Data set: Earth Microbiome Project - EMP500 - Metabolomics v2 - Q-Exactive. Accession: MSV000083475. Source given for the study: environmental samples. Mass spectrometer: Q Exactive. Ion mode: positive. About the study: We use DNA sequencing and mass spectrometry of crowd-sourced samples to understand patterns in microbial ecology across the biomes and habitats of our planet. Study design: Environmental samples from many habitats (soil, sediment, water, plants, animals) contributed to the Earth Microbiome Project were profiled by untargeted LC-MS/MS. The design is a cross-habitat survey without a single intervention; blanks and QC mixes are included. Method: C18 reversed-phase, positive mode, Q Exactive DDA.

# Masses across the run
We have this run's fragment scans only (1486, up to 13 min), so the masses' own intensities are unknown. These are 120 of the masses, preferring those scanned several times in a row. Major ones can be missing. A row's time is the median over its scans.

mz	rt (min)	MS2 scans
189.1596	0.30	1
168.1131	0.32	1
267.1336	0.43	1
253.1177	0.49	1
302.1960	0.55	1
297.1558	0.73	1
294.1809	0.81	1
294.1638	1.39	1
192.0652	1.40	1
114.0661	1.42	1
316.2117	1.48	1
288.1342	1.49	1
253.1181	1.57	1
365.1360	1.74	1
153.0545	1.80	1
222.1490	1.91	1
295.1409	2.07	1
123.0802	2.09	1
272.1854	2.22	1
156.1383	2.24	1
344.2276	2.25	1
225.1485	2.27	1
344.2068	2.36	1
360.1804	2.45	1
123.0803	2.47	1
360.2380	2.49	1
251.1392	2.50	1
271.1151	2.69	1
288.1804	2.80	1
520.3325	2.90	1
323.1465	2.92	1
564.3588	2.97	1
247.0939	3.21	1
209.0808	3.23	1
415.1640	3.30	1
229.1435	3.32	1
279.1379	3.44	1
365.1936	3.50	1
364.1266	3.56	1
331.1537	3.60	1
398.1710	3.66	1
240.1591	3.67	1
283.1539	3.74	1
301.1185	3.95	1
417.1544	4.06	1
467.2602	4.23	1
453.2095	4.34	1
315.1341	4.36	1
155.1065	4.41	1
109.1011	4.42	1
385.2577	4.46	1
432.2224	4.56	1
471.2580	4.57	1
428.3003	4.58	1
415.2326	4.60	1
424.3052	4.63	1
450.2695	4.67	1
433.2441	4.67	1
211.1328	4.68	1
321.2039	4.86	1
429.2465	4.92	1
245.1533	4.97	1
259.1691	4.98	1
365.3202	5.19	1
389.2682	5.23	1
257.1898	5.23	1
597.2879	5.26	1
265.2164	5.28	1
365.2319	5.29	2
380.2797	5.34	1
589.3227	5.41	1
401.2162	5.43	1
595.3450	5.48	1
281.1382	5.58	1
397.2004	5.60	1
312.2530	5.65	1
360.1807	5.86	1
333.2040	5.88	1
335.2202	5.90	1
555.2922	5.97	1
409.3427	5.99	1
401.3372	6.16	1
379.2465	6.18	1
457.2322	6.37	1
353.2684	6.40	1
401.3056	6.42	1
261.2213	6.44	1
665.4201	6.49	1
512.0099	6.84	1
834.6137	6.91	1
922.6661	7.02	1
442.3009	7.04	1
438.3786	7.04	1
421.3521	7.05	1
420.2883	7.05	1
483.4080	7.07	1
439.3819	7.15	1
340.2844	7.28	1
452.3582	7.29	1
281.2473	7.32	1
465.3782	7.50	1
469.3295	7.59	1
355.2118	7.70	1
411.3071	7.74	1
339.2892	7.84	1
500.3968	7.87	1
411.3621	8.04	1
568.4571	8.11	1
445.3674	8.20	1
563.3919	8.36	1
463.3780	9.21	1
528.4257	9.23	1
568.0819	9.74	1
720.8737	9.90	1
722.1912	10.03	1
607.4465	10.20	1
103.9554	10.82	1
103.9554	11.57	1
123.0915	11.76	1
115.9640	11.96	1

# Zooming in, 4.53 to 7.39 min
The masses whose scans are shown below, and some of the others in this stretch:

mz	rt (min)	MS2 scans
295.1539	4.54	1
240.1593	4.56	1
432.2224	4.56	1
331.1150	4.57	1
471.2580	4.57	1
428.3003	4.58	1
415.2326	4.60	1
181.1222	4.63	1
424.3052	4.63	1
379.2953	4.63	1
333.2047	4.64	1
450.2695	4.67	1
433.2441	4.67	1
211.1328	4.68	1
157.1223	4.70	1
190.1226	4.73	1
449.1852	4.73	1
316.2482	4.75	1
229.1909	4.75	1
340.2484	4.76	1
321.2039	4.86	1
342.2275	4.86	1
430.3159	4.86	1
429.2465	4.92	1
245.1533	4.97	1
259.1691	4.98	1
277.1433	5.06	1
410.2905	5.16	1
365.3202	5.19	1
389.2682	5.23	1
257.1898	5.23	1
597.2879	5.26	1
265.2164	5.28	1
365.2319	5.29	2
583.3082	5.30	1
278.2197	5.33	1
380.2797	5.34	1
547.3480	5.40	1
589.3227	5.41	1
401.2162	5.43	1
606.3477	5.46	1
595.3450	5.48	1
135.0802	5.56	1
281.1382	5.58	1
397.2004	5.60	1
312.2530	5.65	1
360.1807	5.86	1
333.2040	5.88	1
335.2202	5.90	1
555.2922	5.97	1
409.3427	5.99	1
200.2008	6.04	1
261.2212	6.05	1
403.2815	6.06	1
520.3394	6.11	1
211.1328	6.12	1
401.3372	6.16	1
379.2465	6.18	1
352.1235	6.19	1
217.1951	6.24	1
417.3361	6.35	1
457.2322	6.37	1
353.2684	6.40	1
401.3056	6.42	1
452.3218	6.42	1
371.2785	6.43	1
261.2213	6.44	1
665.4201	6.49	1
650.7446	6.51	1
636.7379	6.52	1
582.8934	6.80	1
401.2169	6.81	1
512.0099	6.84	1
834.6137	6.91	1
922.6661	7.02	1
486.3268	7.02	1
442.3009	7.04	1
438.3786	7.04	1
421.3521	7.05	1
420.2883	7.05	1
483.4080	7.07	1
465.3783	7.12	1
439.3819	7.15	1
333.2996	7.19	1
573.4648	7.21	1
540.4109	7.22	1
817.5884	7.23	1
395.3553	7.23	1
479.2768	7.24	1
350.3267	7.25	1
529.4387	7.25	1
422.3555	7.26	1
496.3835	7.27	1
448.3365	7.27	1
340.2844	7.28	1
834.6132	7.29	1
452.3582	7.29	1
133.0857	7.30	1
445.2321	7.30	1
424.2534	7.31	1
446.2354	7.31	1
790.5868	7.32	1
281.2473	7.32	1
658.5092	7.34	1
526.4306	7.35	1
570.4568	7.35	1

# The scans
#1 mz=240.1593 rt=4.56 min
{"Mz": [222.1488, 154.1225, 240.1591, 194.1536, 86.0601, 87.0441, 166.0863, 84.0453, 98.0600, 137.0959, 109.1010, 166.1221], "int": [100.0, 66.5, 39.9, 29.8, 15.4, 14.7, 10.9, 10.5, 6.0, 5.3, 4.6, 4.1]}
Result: Likely formula C13H21NO3 ([M+H]+, ion C13H22NO3+).
Peak formulas, by exact mass:
- 240.1591 C13H22NO3+ (precursor)
- 222.1488 C13H20NO2+ loss of H2O
- 194.1536 C12H20NO+ loss of CH2O2
- 166.1221 C10H16NO+ loss of C3H6O2
- 166.0863 C9H12NO2+ loss of C4H10O
- 154.1225 C9H16NO+ loss of C4H6O2
- 137.0959 C9H13O+
- 109.1010 C8H13+
- 98.0600 C5H8NO+
- 87.0441 C4H7O2+
- 86.0601 C4H8NO+
- 84.0453 C4H6NO+

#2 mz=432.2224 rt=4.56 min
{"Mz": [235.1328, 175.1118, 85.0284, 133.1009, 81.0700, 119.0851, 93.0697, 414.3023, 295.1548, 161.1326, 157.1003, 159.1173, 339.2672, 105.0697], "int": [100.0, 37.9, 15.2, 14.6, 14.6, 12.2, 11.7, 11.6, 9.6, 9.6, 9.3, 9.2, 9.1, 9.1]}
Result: Ion formula probably C20H34NO9+.
Peak formulas, by exact mass:
- 295.1548 C16H23O5+
- 235.1328 C14H19O3+
- 175.1118 C12H15O+
- 161.1326 C12H17+
- 159.1173 C12H15+
- 157.1003 C12H13+
- 133.1009 C10H13+
- 119.0851 C9H11+
- 105.0697 C8H9+
- 93.0697 C7H9+
- 85.0284 C4H5O2+
- 81.0700 C6H9+

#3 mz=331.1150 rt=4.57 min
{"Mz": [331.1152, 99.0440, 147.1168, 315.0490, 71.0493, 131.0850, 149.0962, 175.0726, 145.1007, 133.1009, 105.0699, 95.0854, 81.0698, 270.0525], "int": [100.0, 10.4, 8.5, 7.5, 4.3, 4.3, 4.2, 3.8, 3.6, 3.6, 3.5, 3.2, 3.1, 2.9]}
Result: Likely formula C16H20O6 ([M+Na]+, ion C16H20NaO6+).
Peak formulas, by exact mass:
- 331.1152 C16H20NaO6+ (precursor)
- 175.0726 C9H12NaO2+
- 149.0962 C10H13O+
- 147.1168 C11H15+
- 145.1007 C11H13+
- 133.1009 C10H13+
- 131.0850 C10H11+
- 105.0699 C8H9+
- 99.0440 C5H7O2+
- 95.0854 C7H11+
- 81.0698 C6H9+
- 71.0493 C4H7O+

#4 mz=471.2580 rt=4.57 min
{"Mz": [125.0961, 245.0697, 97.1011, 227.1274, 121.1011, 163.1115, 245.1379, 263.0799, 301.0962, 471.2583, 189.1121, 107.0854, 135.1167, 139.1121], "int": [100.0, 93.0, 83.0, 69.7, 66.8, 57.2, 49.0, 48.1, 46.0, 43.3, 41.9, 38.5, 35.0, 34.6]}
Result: Likely formula C24H38O9 ([M+H]+, ion C24H39O9+).
Peak formulas, by exact mass:
- 471.2583 C24H39O9+ (precursor)
- 245.1379 C12H21O5+
- 227.1274 C12H19O4+
- 189.1121 C9H17O4+
- 163.1115 C11H15O+
- 139.1121 C9H15O+
- 135.1167 C10H15+
- 125.0961 C8H13O+
- 121.1011 C9H13+
- 107.0854 C8H11+
- 97.1011 C7H13+

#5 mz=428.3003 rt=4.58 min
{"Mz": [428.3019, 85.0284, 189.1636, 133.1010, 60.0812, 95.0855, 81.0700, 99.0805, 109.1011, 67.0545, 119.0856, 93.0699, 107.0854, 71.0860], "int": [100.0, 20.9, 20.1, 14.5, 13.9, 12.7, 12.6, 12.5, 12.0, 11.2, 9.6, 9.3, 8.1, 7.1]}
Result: [M+H]+ of CAR 16:2;O2, C23H41NO6 (rule-based lipid annotation). The places of the oxygens and of any double bond are not determined.
Peak formulas, by exact mass:
- 428.3019 C23H42NO6+ (precursor)
- 189.1636 C14H21+
- 133.1010 C10H13+
- 119.0856 C9H11+
- 109.1011 C8H13+
- 107.0854 C8H11+
- 99.0805 C6H11O+
- 95.0855 C7H11+
- 93.0699 C7H9+
- 85.0284 C4H5O2+
- 81.0700 C6H9+
- 71.0860 C5H11+
- 67.0545 C5H7+
- 60.0812 C3H10N+

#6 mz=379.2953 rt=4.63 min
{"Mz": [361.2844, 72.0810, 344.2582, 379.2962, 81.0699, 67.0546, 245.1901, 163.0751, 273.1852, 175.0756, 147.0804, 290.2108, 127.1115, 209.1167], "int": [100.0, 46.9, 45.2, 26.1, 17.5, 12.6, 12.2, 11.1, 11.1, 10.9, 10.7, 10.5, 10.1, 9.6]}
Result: Likely formula C22H38N2O3 ([M+H]+, ion C22H39N2O3+).
Peak formulas, by exact mass:
- 379.2962 C22H39N2O3+ (precursor)
- 361.2844 C22H37N2O2+ loss of H2O
- 344.2582 C22H34NO2+ loss of H2O + NH3
- 290.2108 C18H28NO2+ loss of C4H11NO
- 245.1901 C17H25O+
- 209.1167 C12H17O3+
- 175.0756 C11H11O2+
- 163.0751 C10H11O2+
- 147.0804 C10H11O+
- 127.1115 C8H15O+
- 81.0699 C6H9+
- 72.0810 C4H10N+
- 67.0546 C5H7+

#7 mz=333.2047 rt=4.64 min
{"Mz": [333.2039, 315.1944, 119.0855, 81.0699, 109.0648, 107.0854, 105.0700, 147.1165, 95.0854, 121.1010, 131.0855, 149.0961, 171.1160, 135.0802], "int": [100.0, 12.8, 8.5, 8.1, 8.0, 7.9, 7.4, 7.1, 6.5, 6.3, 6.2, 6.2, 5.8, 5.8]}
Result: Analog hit: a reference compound | CC1CCC2(CO)C(C(=O)O)=CCCC2C1(C)CCC(CO)CCO | [M+H-2H2O]+ | delta +13.9793 | +O -H2. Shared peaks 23, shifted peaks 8. That gives C20H29O4+. The scaffold is a hypothesis.
Peak formulas, by exact mass:
- 333.2039 C20H29O4+ (precursor)
- 315.1944 C20H27O3+ loss of H2O
- 171.1160 C13H15+
- 149.0961 C10H13O+
- 147.1165 C11H15+
- 135.0802 C9H11O+
- 131.0855 C10H11+
- 121.1010 C9H13+
- 119.0855 C9H11+
- 109.0648 C7H9O+
- 107.0854 C8H11+
- 105.0700 C8H9+
- 95.0854 C7H11+
- 81.0699 C6H9+

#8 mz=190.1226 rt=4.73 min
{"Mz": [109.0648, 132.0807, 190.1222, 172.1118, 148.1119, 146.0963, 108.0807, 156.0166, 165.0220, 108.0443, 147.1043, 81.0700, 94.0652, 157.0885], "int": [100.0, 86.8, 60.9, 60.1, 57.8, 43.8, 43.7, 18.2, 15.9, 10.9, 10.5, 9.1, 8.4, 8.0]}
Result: Likely formula C12H15NO ([M+H]+, ion C12H16NO+).
Peak formulas, by exact mass:
- 190.1222 C12H16NO+ (precursor)
- 172.1118 C12H14N+ loss of H2O
- 148.1119 C10H14N+ loss of C2H2O
- 147.1043 C10H13N+•
- 146.0963 C10H12N+ loss of C2H4O
- 132.0807 C9H10N+ loss of C3H6O
- 109.0648 C7H9O+ loss of C5H7N
- 108.0807 C7H10N+ loss of C5H6O
- 108.0443 C6H6NO+ loss of C6H10
- 94.0652 C6H8N+ loss of C6H8O
- 81.0700 C6H9+

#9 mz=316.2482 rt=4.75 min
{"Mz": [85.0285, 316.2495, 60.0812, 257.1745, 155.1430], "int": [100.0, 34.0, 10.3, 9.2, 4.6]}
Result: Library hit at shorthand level: CAR 10:0 | C17H33NO4 | [M+H]+.
Peak formulas, by exact mass:
- 316.2495 C17H34NO4+ (precursor)
- 257.1745 C14H25O4+ loss of C3H9N
- 155.1430 C10H19O+
- 85.0285 C4H5O2+
- 60.0812 C3H10N+

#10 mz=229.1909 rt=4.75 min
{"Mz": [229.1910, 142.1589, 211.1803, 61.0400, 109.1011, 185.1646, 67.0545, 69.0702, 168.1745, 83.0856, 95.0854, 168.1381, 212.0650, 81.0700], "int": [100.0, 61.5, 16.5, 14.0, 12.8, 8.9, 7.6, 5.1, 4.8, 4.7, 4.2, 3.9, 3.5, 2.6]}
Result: Likely formula C12H24N2O2 ([M+H]+, ion C12H25N2O2+).
Peak formulas, by exact mass:
- 229.1910 C12H25N2O2+ (precursor)
- 211.1803 C12H23N2O+ loss of H2O
- 185.1646 C10H21N2O+ loss of C2H4O
- 168.1745 C11H22N+ loss of CH3NO2
- 168.1381 C10H18NO+ loss of C2H7NO
- 142.1589 C9H20N+ loss of C3H5NO2
- 109.1011 C8H13+
- 95.0854 C7H11+
- 83.0856 C6H11+
- 81.0700 C6H9+
- 69.0702 C5H9+
- 67.0545 C5H7+

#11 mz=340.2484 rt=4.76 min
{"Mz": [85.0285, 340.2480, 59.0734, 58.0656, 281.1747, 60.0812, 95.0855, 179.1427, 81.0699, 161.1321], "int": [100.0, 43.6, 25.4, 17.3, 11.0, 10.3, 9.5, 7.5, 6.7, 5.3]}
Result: Level 3: CAR 12:2 | C19H33NO4 | [M+H]+.
Peak formulas, by exact mass:
- 340.2480 C19H34NO4+ (precursor)
- 281.1747 C16H25O4+ loss of C3H9N
- 179.1427 C12H19O+
- 161.1321 C12H17+
- 95.0855 C7H11+
- 85.0285 C4H5O2+
- 81.0699 C6H9+
- 60.0812 C3H10N+
- 58.0656 C3H8N+

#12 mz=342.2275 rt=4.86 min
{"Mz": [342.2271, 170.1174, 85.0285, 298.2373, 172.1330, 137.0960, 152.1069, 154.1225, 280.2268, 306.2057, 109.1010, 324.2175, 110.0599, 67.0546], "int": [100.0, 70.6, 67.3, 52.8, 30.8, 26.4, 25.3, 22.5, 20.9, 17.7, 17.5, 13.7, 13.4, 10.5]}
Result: Level 3: CAR 11:2;O | C18H31NO5 | [M+H]+. Only the carbons, unsaturation and extra oxygens of the chain are known.
Peak formulas, by exact mass:
- 342.2271 C18H32NO5+ (precursor)
- 324.2175 C18H30NO4+ loss of H2O
- 306.2057 C18H28NO3+ loss of 2 H2O
- 298.2373 C17H32NO3+ loss of CO2
- 280.2268 C17H30NO2+ loss of CH2O3
- 172.1330 C9H18NO2+
- 170.1174 C9H16NO2+
- 154.1225 C9H16NO+
- 152.1069 C9H14NO+
- 137.0960 C9H13O+
- 110.0599 C6H8NO+
- 109.1010 C8H13+
- 85.0285 C4H5O2+
- 67.0546 C5H7+

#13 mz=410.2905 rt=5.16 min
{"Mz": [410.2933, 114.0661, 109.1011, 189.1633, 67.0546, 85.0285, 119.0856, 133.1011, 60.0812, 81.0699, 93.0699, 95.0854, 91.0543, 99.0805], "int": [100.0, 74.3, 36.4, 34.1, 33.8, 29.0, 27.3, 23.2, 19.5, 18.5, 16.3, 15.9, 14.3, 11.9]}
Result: Low-mass fragments fit 133.1011 C10H13+, 119.0856 C9H11+, 114.0661 C4H8N3O+, 109.1011 C8H13+, 99.0805 C6H11O+, 95.0854 C7H11+, 93.0699 C7H9+, 91.0543 C7H7+, 85.0285 C4H5O2+, 81.0699 C6H9+, 67.0546 C5H7+, 60.0812 C3H10N+. Often a marker: 91.0543 (benzyl or tropylium), 85.0285 (the acylcarnitine marker); isomers are possible. No confident formula. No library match.

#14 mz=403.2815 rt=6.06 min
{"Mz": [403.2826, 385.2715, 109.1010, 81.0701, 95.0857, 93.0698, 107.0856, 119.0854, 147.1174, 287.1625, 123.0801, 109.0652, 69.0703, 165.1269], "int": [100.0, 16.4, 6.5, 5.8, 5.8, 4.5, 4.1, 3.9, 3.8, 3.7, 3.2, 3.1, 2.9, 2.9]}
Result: Tentatively the lipid MG 20:3 (C23H40O4, [M+Na]+). This ion alone may not settle the call.
Peak formulas, by exact mass:
- 403.2826 C23H40NaO4+ (precursor)
- 385.2715 C23H38NaO3+ loss of H2O
- 287.1625 C16H24NaO3+
- 165.1269 C11H17O+
- 147.1174 C11H15+
- 123.0801 C8H11O+
- 119.0854 C9H11+
- 109.1010 C8H13+
- 109.0652 C7H9O+
- 107.0856 C8H11+
- 95.0857 C7H11+
- 93.0698 C7H9+
- 81.0701 C6H9+
- 69.0703 C5H9+

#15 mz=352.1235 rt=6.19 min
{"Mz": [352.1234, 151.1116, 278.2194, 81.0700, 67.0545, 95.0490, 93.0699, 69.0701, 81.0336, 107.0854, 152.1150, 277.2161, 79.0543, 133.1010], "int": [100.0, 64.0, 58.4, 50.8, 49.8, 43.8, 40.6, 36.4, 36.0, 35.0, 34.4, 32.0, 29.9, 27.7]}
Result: Ion formula probably C13H22NO10+. This spectrum alone may not be enough to confirm it.
Peak formulas, by exact mass:
- 352.1234 C13H22NO10+ (precursor)
- 151.1116 C10H15O+
- 133.1010 C10H13+
- 107.0854 C8H11+
- 95.0490 C6H7O+
- 93.0699 C7H9+
- 81.0700 C6H9+
- 81.0336 C5H5O+
- 79.0543 C6H7+
- 69.0701 C5H9+
- 67.0545 C5H7+

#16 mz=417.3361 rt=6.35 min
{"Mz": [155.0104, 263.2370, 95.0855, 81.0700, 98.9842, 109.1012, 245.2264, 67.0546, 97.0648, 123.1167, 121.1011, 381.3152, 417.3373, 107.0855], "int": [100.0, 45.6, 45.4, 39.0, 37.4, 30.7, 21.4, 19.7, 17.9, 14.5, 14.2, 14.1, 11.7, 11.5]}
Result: Ion formula probably C27H45O3+.
Candidates for C27H44O3 [M+H]+, with the chance of each:
- 0.32 Calcitriol, C=C1C(=CC=C2CCCC3(C)C2CCC3C(C)CCCC(C)(C)O)CC(O)CC1O
- 0.05 C=C1CCC(O)C(O)C1=CC=C1CCCC2(C)C1CCC2C(C)CCCC(C)(C)O
- 0.05 Secalciferol, C=C1CCC(O)CC1=CC=C1CCCC2(C)C1CCC2C(C)CCC(O)C(C)(C)O
- 0.58 other
Peak formulas, by exact mass:
- 417.3373 C27H45O3+ (precursor)
- 381.3152 C27H41O+ loss of 2 H2O
- 263.2370 C18H31O+
- 245.2264 C18H29+
- 123.1167 C9H15+
- 121.1011 C9H13+
- 109.1012 C8H13+
- 107.0855 C8H11+
- 97.0648 C6H9O+
- 95.0855 C7H11+
- 81.0700 C6H9+
- 67.0546 C5H7+

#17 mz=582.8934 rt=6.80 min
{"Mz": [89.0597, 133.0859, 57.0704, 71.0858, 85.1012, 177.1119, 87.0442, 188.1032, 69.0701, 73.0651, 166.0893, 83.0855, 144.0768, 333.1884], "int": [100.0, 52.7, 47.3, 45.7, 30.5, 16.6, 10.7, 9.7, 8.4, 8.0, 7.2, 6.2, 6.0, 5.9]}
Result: Low-mass fragments fit 144.0768 C5H10N3O2+, 133.0859 C6H13O3+, 89.0597 C4H9O2+, 87.0442 C4H7O2+, 85.1012 C6H13+, 83.0855 C6H11+, 73.0651 C4H9O+, 71.0858 C5H11+, 69.0701 C5H9+, 57.0704 C4H9+. Often a marker: 133.0859 (polyethylene glycol unit), 89.0597 (polyethylene glycol unit); isomers are possible. No confident formula. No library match.

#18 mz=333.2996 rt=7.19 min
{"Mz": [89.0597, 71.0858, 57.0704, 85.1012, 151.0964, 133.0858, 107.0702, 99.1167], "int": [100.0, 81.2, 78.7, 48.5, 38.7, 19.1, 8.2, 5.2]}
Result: Tentatively 2-[2-(2-tridecoxyethoxy)ethoxy]ethanol, CCCCCCCCCCCCCOCCOCCOCCO or a related isomer (C19H40O4, [M+H]+).
Peak formulas, by exact mass:
- 151.0964 C6H15O4+
- 107.0702 C4H11O3+
- 99.1167 C7H15+
- 85.1012 C6H13+
- 71.0858 C5H11+
- 57.0704 C4H9+

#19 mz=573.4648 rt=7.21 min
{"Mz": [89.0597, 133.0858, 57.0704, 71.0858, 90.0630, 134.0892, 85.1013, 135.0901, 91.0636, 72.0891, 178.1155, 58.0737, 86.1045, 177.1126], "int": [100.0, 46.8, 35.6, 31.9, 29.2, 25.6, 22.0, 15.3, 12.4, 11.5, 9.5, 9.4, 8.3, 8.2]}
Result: Low-mass fragments fit 133.0858 C6H13O3+, 89.0597 C4H9O2+, 85.1013 C6H13+, 71.0858 C5H11+, 57.0704 C4H9+. Often a marker: 133.0858 (polyethylene glycol unit), 89.0597 (polyethylene glycol unit); isomers are possible. No confident formula. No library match.

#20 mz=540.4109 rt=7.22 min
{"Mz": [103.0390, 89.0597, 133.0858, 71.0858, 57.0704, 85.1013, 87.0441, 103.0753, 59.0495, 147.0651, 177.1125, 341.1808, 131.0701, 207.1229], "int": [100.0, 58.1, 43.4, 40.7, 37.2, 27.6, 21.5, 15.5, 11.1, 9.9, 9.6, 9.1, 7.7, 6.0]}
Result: Tentatively CCCCCCCCCCCCCOCCOCCOCCOCCOCCOCCOCC(=O)O or a related isomer (C27H54O9, [M+NH4]+). Class: Carboxylic acids and derivatives.
Peak formulas, by exact mass:
- 341.1808 C14H29O9+
- 207.1229 C9H19O5+
- 177.1125 C8H17O4+
- 147.0651 C6H11O4+
- 133.0858 C6H13O3+
- 131.0701 C6H11O3+
- 103.0753 C5H11O2+
- 103.0390 C4H7O3+
- 89.0597 C4H9O2+
- 87.0441 C4H7O2+
- 85.1013 C6H13+
- 71.0858 C5H11+
- 59.0495 C3H7O+
- 57.0704 C4H9+

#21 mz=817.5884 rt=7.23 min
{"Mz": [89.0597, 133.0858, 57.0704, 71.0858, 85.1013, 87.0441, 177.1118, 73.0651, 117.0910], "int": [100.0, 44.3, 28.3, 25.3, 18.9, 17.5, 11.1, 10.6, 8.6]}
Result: Ion formula probably C41H85O15+. Class: Organooxygen compounds.
Peak formulas, by exact mass:
- 177.1118 C8H17O4+
- 133.0858 C6H13O3+
- 117.0910 C6H13O2+
- 89.0597 C4H9O2+
- 87.0441 C4H7O2+
- 85.1013 C6H13+
- 73.0651 C4H9O+
- 71.0858 C5H11+
- 57.0704 C4H9+

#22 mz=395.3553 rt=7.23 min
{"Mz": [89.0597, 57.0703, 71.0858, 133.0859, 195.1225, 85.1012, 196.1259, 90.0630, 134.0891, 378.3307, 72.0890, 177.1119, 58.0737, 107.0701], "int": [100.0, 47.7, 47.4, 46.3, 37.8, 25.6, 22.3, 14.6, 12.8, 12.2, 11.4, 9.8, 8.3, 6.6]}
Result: Low-mass fragments fit 133.0859 C6H13O3+, 107.0701 C4H11O3+, 89.0597 C4H9O2+, 85.1012 C6H13+, 71.0858 C5H11+, 57.0703 C4H9+. Often a marker: 133.0859 (polyethylene glycol unit), 89.0597 (polyethylene glycol unit); isomers are possible. No confident formula. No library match.

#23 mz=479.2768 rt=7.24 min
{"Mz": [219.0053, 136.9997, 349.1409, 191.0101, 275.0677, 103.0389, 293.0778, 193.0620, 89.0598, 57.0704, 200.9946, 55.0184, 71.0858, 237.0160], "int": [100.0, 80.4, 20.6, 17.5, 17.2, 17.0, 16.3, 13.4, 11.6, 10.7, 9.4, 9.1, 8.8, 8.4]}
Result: Ion formula probably C28H40NaO5+. This scan alone may not settle the call.
Peak formulas, by exact mass:
- 349.1409 C20H22NaO4+
- 293.0778 C16H14NaO4+
- 193.0620 C12H10NaO+
- 103.0389 C4H7O3+
- 71.0858 C5H11+
- 57.0704 C4H9+
- 55.0184 C3H3O+

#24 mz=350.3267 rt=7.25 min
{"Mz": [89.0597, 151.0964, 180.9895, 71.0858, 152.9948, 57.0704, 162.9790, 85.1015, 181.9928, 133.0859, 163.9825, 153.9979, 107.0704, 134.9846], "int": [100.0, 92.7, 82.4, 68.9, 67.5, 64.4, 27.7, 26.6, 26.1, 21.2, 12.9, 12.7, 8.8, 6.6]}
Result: Comes out with scan 18, and together they fit one molecule, C19H40O4, as [M+H]+ there and [M+NH4]+ here. Tentatively 2-[2-(2-tridecoxyethoxy)ethoxy]ethanol, CCCCCCCCCCCCCOCCOCCOCCO or a related isomer (C19H40O4, [M+NH4]+).
Peak formulas, by exact mass:
- 151.0964 C6H15O4+
- 107.0704 C4H11O3+
- 85.1015 C6H13+
- 71.0858 C5H11+
- 57.0704 C4H9+

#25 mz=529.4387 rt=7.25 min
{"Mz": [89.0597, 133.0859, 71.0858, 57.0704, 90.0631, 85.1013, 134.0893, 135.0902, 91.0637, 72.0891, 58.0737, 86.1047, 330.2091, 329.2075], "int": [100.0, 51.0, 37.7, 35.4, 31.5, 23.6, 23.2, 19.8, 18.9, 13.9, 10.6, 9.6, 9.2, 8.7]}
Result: Low-mass fragments fit 133.0859 C6H13O3+, 89.0597 C4H9O2+, 85.1013 C6H13+, 71.0858 C5H11+. Often a marker: 133.0859 (polyethylene glycol unit), 89.0597 (polyethylene glycol unit); isomers are possible. No confident formula. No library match.

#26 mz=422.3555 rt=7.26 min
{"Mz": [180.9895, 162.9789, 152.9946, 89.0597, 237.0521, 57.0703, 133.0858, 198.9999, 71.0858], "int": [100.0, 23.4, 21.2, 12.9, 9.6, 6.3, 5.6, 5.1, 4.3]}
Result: Ion formula probably C23H49O6+. What was isolated is the M+1 isotope of that ion.

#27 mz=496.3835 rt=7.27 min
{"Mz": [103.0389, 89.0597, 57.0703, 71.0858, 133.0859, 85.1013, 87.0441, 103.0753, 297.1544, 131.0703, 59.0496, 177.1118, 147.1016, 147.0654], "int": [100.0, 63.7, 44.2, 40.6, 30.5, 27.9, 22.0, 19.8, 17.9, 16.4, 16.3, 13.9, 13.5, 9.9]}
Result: Tentatively CCCCCCCCCCCCCOCCOCCOCCOCCOCCOCC(=O)O or a related isomer (C25H50O8, [M+NH4]+). Class: Carboxylic acids and derivatives.
Peak formulas, by exact mass:
- 297.1544 C12H25O8+
- 177.1118 C8H17O4+
- 147.1016 C7H15O3+
- 147.0654 C6H11O4+
- 133.0859 C6H13O3+
- 131.0703 C6H11O3+
- 103.0753 C5H11O2+
- 103.0389 C4H7O3+
- 89.0597 C4H9O2+
- 87.0441 C4H7O2+
- 85.1013 C6H13+
- 71.0858 C5H11+
- 59.0496 C3H7O+
- 57.0703 C4H9+

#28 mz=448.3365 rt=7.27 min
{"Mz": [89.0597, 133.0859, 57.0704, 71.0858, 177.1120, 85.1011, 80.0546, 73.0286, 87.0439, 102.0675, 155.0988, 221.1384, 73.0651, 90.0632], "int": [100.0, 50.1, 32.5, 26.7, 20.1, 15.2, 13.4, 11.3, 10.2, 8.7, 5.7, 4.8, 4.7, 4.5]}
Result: Low-mass fragments fit 133.0859 C6H13O3+, 89.0597 C4H9O2+, 87.0439 C4H7O2+, 85.1011 C6H13+, 73.0286 C3H5O2+, 71.0858 C5H11+. Often a marker: 133.0859 (polyethylene glycol unit), 89.0597 (polyethylene glycol unit); isomers are possible. No confident formula. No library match.

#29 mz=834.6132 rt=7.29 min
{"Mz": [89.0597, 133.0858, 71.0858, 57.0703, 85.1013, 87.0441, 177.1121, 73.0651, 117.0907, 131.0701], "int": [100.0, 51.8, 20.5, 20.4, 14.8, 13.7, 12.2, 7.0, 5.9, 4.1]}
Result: Likely formula C41H84O15 ([M+NH4]+, ion C41H88NO15+). Class: Organooxygen compounds.
Candidates for C41H84O15 [M+NH4]+, with the chance of each:
- 0.28 CCCCCCCCCCCCCOCCOCCOCCOCCOCCOCCOCCOCCOCCOCCOCCOCCOCCOCCO
- 0.06 CC(C)CCCCCCCCCCOCCOCCOCCOCCOCCOCCOCCOCCOCCOCCOCCOCCOCCOCCO
- 0.66 other
Peak formulas, by exact mass:
- 177.1121 C8H17O4+
- 133.0858 C6H13O3+
- 131.0701 C6H11O3+
- 117.0907 C6H13O2+
- 89.0597 C4H9O2+
- 87.0441 C4H7O2+
- 85.1013 C6H13+
- 73.0651 C4H9O+
- 71.0858 C5H11+
- 57.0703 C4H9+

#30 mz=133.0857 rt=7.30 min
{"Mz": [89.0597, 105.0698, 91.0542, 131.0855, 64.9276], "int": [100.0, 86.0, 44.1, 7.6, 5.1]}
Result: The ion is C6H13O3+. May be an in-source fragment.

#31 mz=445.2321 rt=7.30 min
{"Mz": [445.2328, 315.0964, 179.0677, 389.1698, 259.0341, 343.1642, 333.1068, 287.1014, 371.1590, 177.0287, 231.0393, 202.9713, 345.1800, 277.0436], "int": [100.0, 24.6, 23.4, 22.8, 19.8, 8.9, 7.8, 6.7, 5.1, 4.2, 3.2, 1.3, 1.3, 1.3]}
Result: Tentatively dibutyl 2-dibutoxyphosphorylbutanedioate, CCCCOC(=O)CC(C(=O)OCCCC)P(=O)(OCCCC)OCCCC (C20H39O7P, [M+Na]+). Class: Organic phosphonic acids and derivatives.
Candidates for C20H39O7P [M+Na]+, with the chance of each:
- 0.54 dibutyl 2-dibutoxyphosphorylbutanedioate, CCCCOC(=O)CC(C(=O)OCCCC)P(=O)(OCCCC)OCCCC
- 0.06 CC(C)COC(=O)CC(C(=O)OCC(C)C)P(=O)(OCC(C)C)OCC(C)C (in silico)
- 0.40 other
Peak formulas, by exact mass:
- 445.2328 C20H39NaO7P+ (precursor)
- 389.1698 C16H31NaO7P+ loss of C4H8
- 371.1590 C16H29NaO6P+ loss of C4H10O
- 345.1800 C15H31NaO5P+
- 343.1642 C15H29NaO5P+
- 333.1068 C12H23NaO7P+
- 315.0964 C12H21NaO6P+
- 287.1014 C11H21NaO5P+
- 277.0436 C8H15NaO7P+
- 259.0341 C8H13NaO6P+
- 231.0393 C7H13NaO5P+
- 202.9713 C4H5NaO6P+
- 179.0677 C8H12NaO3+
- 177.0287 C4H11NaO4P+

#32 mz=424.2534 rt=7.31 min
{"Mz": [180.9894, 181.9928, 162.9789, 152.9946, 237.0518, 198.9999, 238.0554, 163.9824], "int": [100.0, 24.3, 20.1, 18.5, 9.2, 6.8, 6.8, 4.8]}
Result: Tentatively dibutyl 2-dibutoxyphosphorylbutanedioate, CCCCOC(=O)CC(C(=O)OCCCC)P(=O)(OCCCC)OCCCC (C20H39O7P, [M+H]+). What was isolated is the M+1 isotope of that ion.

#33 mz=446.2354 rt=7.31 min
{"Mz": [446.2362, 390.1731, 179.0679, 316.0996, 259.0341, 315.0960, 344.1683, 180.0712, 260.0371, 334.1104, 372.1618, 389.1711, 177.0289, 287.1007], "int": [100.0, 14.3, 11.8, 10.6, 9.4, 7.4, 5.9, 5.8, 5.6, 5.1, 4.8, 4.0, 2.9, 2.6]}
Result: The ion is C20H39NaO7P+. What was isolated is the M+1 isotope of that ion.

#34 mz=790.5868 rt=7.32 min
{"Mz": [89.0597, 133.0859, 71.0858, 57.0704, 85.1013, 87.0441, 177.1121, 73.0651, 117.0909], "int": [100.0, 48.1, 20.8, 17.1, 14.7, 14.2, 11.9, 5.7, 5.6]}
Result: Likely formula C39H80O14 ([M+NH4]+, ion C39H84NO14+). Class: Organooxygen compounds.
Candidates for C39H80O14 [M+NH4]+, with the chance of each:
- 0.26 CCCCCCCCCCCCCOCCOCCOCCOCCOCCOCCOCCOCCOCCOCCOCCOCCOCCO
- 0.05 CC(C)CCCCCCCCCCOCCOCCOCCOCCOCCOCCOCCOCCOCCOCCOCCOCCOCCO
- 0.69 other
Peak formulas, by exact mass:
- 177.1121 C8H17O4+
- 133.0859 C6H13O3+
- 117.0909 C6H13O2+
- 89.0597 C4H9O2+
- 87.0441 C4H7O2+
- 85.1013 C6H13+
- 73.0651 C4H9O+
- 71.0858 C5H11+
- 57.0704 C4H9+

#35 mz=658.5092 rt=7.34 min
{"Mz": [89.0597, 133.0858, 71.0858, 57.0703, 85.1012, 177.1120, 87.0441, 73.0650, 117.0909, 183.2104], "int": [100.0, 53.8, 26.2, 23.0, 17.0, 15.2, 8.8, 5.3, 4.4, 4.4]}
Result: Tentatively C13-Alcohol-10-ethoxylate, CCCCCCCCCCCCCOCCOCCOCCOCCOCCOCCOCCOCCOCCOCCO or a related isomer (C33H68O11, [M+NH4]+). Class: Organooxygen compounds.
Candidates for C33H68O11 [M+NH4]+, with the chance of each:
- 0.38 C13-Alcohol-10-ethoxylate, CCCCCCCCCCCCCOCCOCCOCCOCCOCCOCCOCCOCCOCCOCCO
- 0.04 CC(C)CCCCCCCCCCOCCOCCOCCOCCOCCOCCOCCOCCOCCOCCO
- 0.58 other
Peak formulas, by exact mass:
- 183.2104 C13H27+
- 177.1120 C8H17O4+
- 133.0858 C6H13O3+
- 117.0909 C6H13O2+
- 89.0597 C4H9O2+
- 87.0441 C4H7O2+
- 85.1012 C6H13+
- 73.0650 C4H9O+
- 71.0858 C5H11+
- 57.0703 C4H9+

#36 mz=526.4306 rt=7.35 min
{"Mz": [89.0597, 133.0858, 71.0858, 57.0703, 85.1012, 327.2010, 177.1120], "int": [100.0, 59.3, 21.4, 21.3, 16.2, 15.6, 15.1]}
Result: Tentatively CCCCCCCCCCCCCOCCOCCOCCOCCOCCOCCOCCO or a related isomer (C27H56O8, [M+NH4]+). Class: Organooxygen compounds.
Peak formulas, by exact mass:
- 327.2010 C14H31O8+
- 85.1012 C6H13+
- 71.0858 C5H11+
- 57.0703 C4H9+

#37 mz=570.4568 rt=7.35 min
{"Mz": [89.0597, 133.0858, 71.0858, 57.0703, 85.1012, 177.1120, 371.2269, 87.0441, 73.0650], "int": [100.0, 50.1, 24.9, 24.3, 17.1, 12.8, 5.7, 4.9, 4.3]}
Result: Tentatively CCCCCCCCCCCCCOCCOCCOCCOCCOCCOCCOCCOCCO or a related isomer (C29H60O9, [M+NH4]+). Class: Organooxygen compounds.
Candidates for C29H60O9 [M+NH4]+, with the chance of each:
- 0.41 CCCCCCCCCCCCCOCCOCCOCCOCCOCCOCCOCCOCCO
- 0.10 CC(C)CCCCCCCCCCOCCOCCOCCOCCOCCOCCOCCOCCO
- 0.49 other
Peak formulas, by exact mass:
- 371.2269 C16H35O9+
- 177.1120 C8H17O4+
- 133.0858 C6H13O3+
- 89.0597 C4H9O2+
- 87.0441 C4H7O2+
- 85.1012 C6H13+
- 73.0650 C4H9O+
- 71.0858 C5H11+
- 57.0703 C4H9+

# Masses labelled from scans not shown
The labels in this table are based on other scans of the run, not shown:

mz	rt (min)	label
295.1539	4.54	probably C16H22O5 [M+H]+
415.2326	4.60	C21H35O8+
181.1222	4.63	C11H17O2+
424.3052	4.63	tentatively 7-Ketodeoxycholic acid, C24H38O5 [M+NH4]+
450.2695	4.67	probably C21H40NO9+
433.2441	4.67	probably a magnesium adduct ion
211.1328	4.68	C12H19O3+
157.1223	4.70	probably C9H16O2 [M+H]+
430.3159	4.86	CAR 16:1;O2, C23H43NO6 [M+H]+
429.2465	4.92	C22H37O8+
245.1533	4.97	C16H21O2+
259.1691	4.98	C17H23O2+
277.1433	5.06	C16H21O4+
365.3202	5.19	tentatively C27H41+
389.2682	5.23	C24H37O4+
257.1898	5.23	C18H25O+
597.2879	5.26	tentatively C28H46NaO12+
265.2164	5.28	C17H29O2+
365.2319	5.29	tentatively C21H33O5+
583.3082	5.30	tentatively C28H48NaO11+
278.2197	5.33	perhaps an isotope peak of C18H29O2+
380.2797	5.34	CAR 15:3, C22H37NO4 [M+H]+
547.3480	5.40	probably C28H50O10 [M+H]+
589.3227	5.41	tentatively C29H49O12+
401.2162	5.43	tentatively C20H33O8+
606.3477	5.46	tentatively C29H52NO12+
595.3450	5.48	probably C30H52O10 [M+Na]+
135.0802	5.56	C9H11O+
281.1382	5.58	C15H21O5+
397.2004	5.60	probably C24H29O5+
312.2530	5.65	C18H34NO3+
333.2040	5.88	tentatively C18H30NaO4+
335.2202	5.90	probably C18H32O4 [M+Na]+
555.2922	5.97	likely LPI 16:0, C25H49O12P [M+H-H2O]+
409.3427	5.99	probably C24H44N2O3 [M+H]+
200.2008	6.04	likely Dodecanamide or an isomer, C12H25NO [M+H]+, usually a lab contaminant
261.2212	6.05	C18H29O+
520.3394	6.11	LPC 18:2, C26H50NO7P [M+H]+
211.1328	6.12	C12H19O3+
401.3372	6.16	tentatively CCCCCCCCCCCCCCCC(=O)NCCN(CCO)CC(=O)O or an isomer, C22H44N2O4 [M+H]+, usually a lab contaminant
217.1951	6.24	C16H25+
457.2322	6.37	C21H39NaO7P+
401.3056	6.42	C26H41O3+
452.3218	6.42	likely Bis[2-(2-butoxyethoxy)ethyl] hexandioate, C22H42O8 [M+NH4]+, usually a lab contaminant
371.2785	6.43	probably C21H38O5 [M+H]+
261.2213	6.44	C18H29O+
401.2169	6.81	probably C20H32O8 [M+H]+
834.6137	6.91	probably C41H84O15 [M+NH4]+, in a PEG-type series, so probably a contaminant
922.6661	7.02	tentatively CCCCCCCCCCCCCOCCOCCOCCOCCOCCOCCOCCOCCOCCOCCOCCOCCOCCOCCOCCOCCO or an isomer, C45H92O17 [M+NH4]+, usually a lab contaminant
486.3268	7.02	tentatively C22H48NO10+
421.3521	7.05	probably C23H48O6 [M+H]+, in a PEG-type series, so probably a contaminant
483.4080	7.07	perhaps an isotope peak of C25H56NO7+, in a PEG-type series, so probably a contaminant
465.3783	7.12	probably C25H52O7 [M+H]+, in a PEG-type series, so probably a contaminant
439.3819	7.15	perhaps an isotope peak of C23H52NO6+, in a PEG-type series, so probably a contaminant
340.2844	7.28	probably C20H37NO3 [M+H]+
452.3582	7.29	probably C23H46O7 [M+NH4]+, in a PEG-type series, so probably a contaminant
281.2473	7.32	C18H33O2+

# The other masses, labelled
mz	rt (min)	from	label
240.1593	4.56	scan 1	probably C13H21NO3 [M+H]+
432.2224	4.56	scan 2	tentatively C20H34NO9+
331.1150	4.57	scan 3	probably C16H20O6 [M+Na]+
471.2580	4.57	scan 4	probably C24H38O9 [M+H]+
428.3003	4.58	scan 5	CAR 16:2;O2, C23H41NO6 [M+H]+
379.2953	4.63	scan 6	probably C22H38N2O3 [M+H]+
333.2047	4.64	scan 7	C20H29O4+
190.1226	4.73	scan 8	probably C12H15NO [M+H]+
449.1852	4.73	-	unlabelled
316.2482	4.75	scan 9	putatively CAR 10:0, C17H33NO4 [M+H]+
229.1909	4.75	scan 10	probably C12H24N2O2 [M+H]+
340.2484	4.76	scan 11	CAR 12:2, C19H33NO4 [M+H]+
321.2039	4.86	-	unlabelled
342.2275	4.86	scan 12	CAR 11:2;O, C18H31NO5 [M+H]+
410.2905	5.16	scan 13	unlabelled
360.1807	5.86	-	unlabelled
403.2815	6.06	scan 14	tentatively MG 20:3, C23H40O4 [M+Na]+
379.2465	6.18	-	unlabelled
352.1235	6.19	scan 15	tentatively C13H22NO10+
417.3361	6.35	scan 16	tentatively C27H45O3+
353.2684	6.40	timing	probably [M+H-H2O]+ of the molecule that gives 371.2785 (C21H38O5)
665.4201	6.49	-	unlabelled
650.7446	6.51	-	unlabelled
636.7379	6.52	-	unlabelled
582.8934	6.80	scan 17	unlabelled
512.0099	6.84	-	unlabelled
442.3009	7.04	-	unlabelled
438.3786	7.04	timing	probably [M+NH4]+ of the molecule that gives 421.3521 (C23H48O6), in a PEG-type series, so probably a contaminant
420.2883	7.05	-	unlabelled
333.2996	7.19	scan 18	tentatively 2-[2-(2-tridecoxyethoxy)ethoxy]ethanol or an isomer, C19H40O4 [M+H]+, usually a lab contaminant
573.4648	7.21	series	probably an ethoxylated polymer, in a series 44.026 Da apart in neutral mass
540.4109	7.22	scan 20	tentatively CCCCCCCCCCCCCOCCOCCOCCOCCOCCOCCOCC(=O)O or an isomer, C27H54O9 [M+NH4]+, usually a lab contaminant
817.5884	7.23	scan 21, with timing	probably [M+H]+ of the molecule that gives 834.6132 (C41H84O15), in a PEG-type series, so probably a contaminant
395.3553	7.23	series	probably an ethoxylated polymer, in a series 44.026 Da apart in neutral mass
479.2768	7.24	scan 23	tentatively C28H40NaO5+
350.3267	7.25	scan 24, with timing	probably [M+NH4]+ of the molecule that gives 333.2996 (tentatively 2-[2-(2-tridecoxyethoxy)ethoxy]ethanol or an isomer), usually a lab contaminant
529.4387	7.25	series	probably an ethoxylated polymer, in a series 44.026 Da apart in neutral mass
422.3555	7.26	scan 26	perhaps an isotope peak of C23H49O6+
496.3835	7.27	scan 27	tentatively CCCCCCCCCCCCCOCCOCCOCCOCCOCCOCC(=O)O or an isomer, C25H50O8 [M+NH4]+, usually a lab contaminant
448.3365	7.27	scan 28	unlabelled
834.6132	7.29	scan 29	probably C41H84O15 [M+NH4]+, in a PEG-type series, so probably a contaminant
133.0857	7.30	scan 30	probably C6H13O3+
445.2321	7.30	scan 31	tentatively dibutyl 2-dibutoxyphosphorylbutanedioate, C20H39O7P [M+Na]+, usually a lab contaminant
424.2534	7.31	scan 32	perhaps an isotope peak of C20H40O7P+
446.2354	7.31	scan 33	perhaps an isotope peak of C20H39NaO7P+
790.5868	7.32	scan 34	probably C39H80O14 [M+NH4]+, in a PEG-type series, so probably a contaminant
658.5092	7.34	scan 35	tentatively C13-Alcohol-10-ethoxylate or an isomer, C33H68O11 [M+NH4]+, usually a lab contaminant
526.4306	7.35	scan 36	tentatively CCCCCCCCCCCCCOCCOCCOCCOCCOCCOCCOCCO or an isomer, C27H56O8 [M+NH4]+, usually a lab contaminant
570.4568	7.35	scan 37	tentatively CCCCCCCCCCCCCOCCOCCOCCOCCOCCOCCOCCOCCO or an isomer, C29H60O9 [M+NH4]+, usually a lab contaminant

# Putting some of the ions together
- At 6.43 min, 2 masses probably come from one molecule, C21H38O5: 371.2785 [M+H]+ and 353.2684 [M+H-H2O]+.
- At 7.05 min, 2 masses probably come from one molecule, C23H48O6, in a PEG-type series, so probably a contaminant: 421.3521 [M+H]+ and 438.3786 [M+NH4]+.
- At 7.19 min, 2 masses probably come from one molecule, tentatively 2-[2-(2-tridecoxyethoxy)ethoxy]ethanol or an isomer (C19H40O4), usually a lab contaminant: 333.2996 [M+H]+ and 350.3267 [M+NH4]+.
- At 7.29 min, 2 masses probably come from one molecule, C41H84O15, in a PEG-type series, so probably a contaminant: 834.6132 [M+NH4]+ and 817.5884 [M+H]+.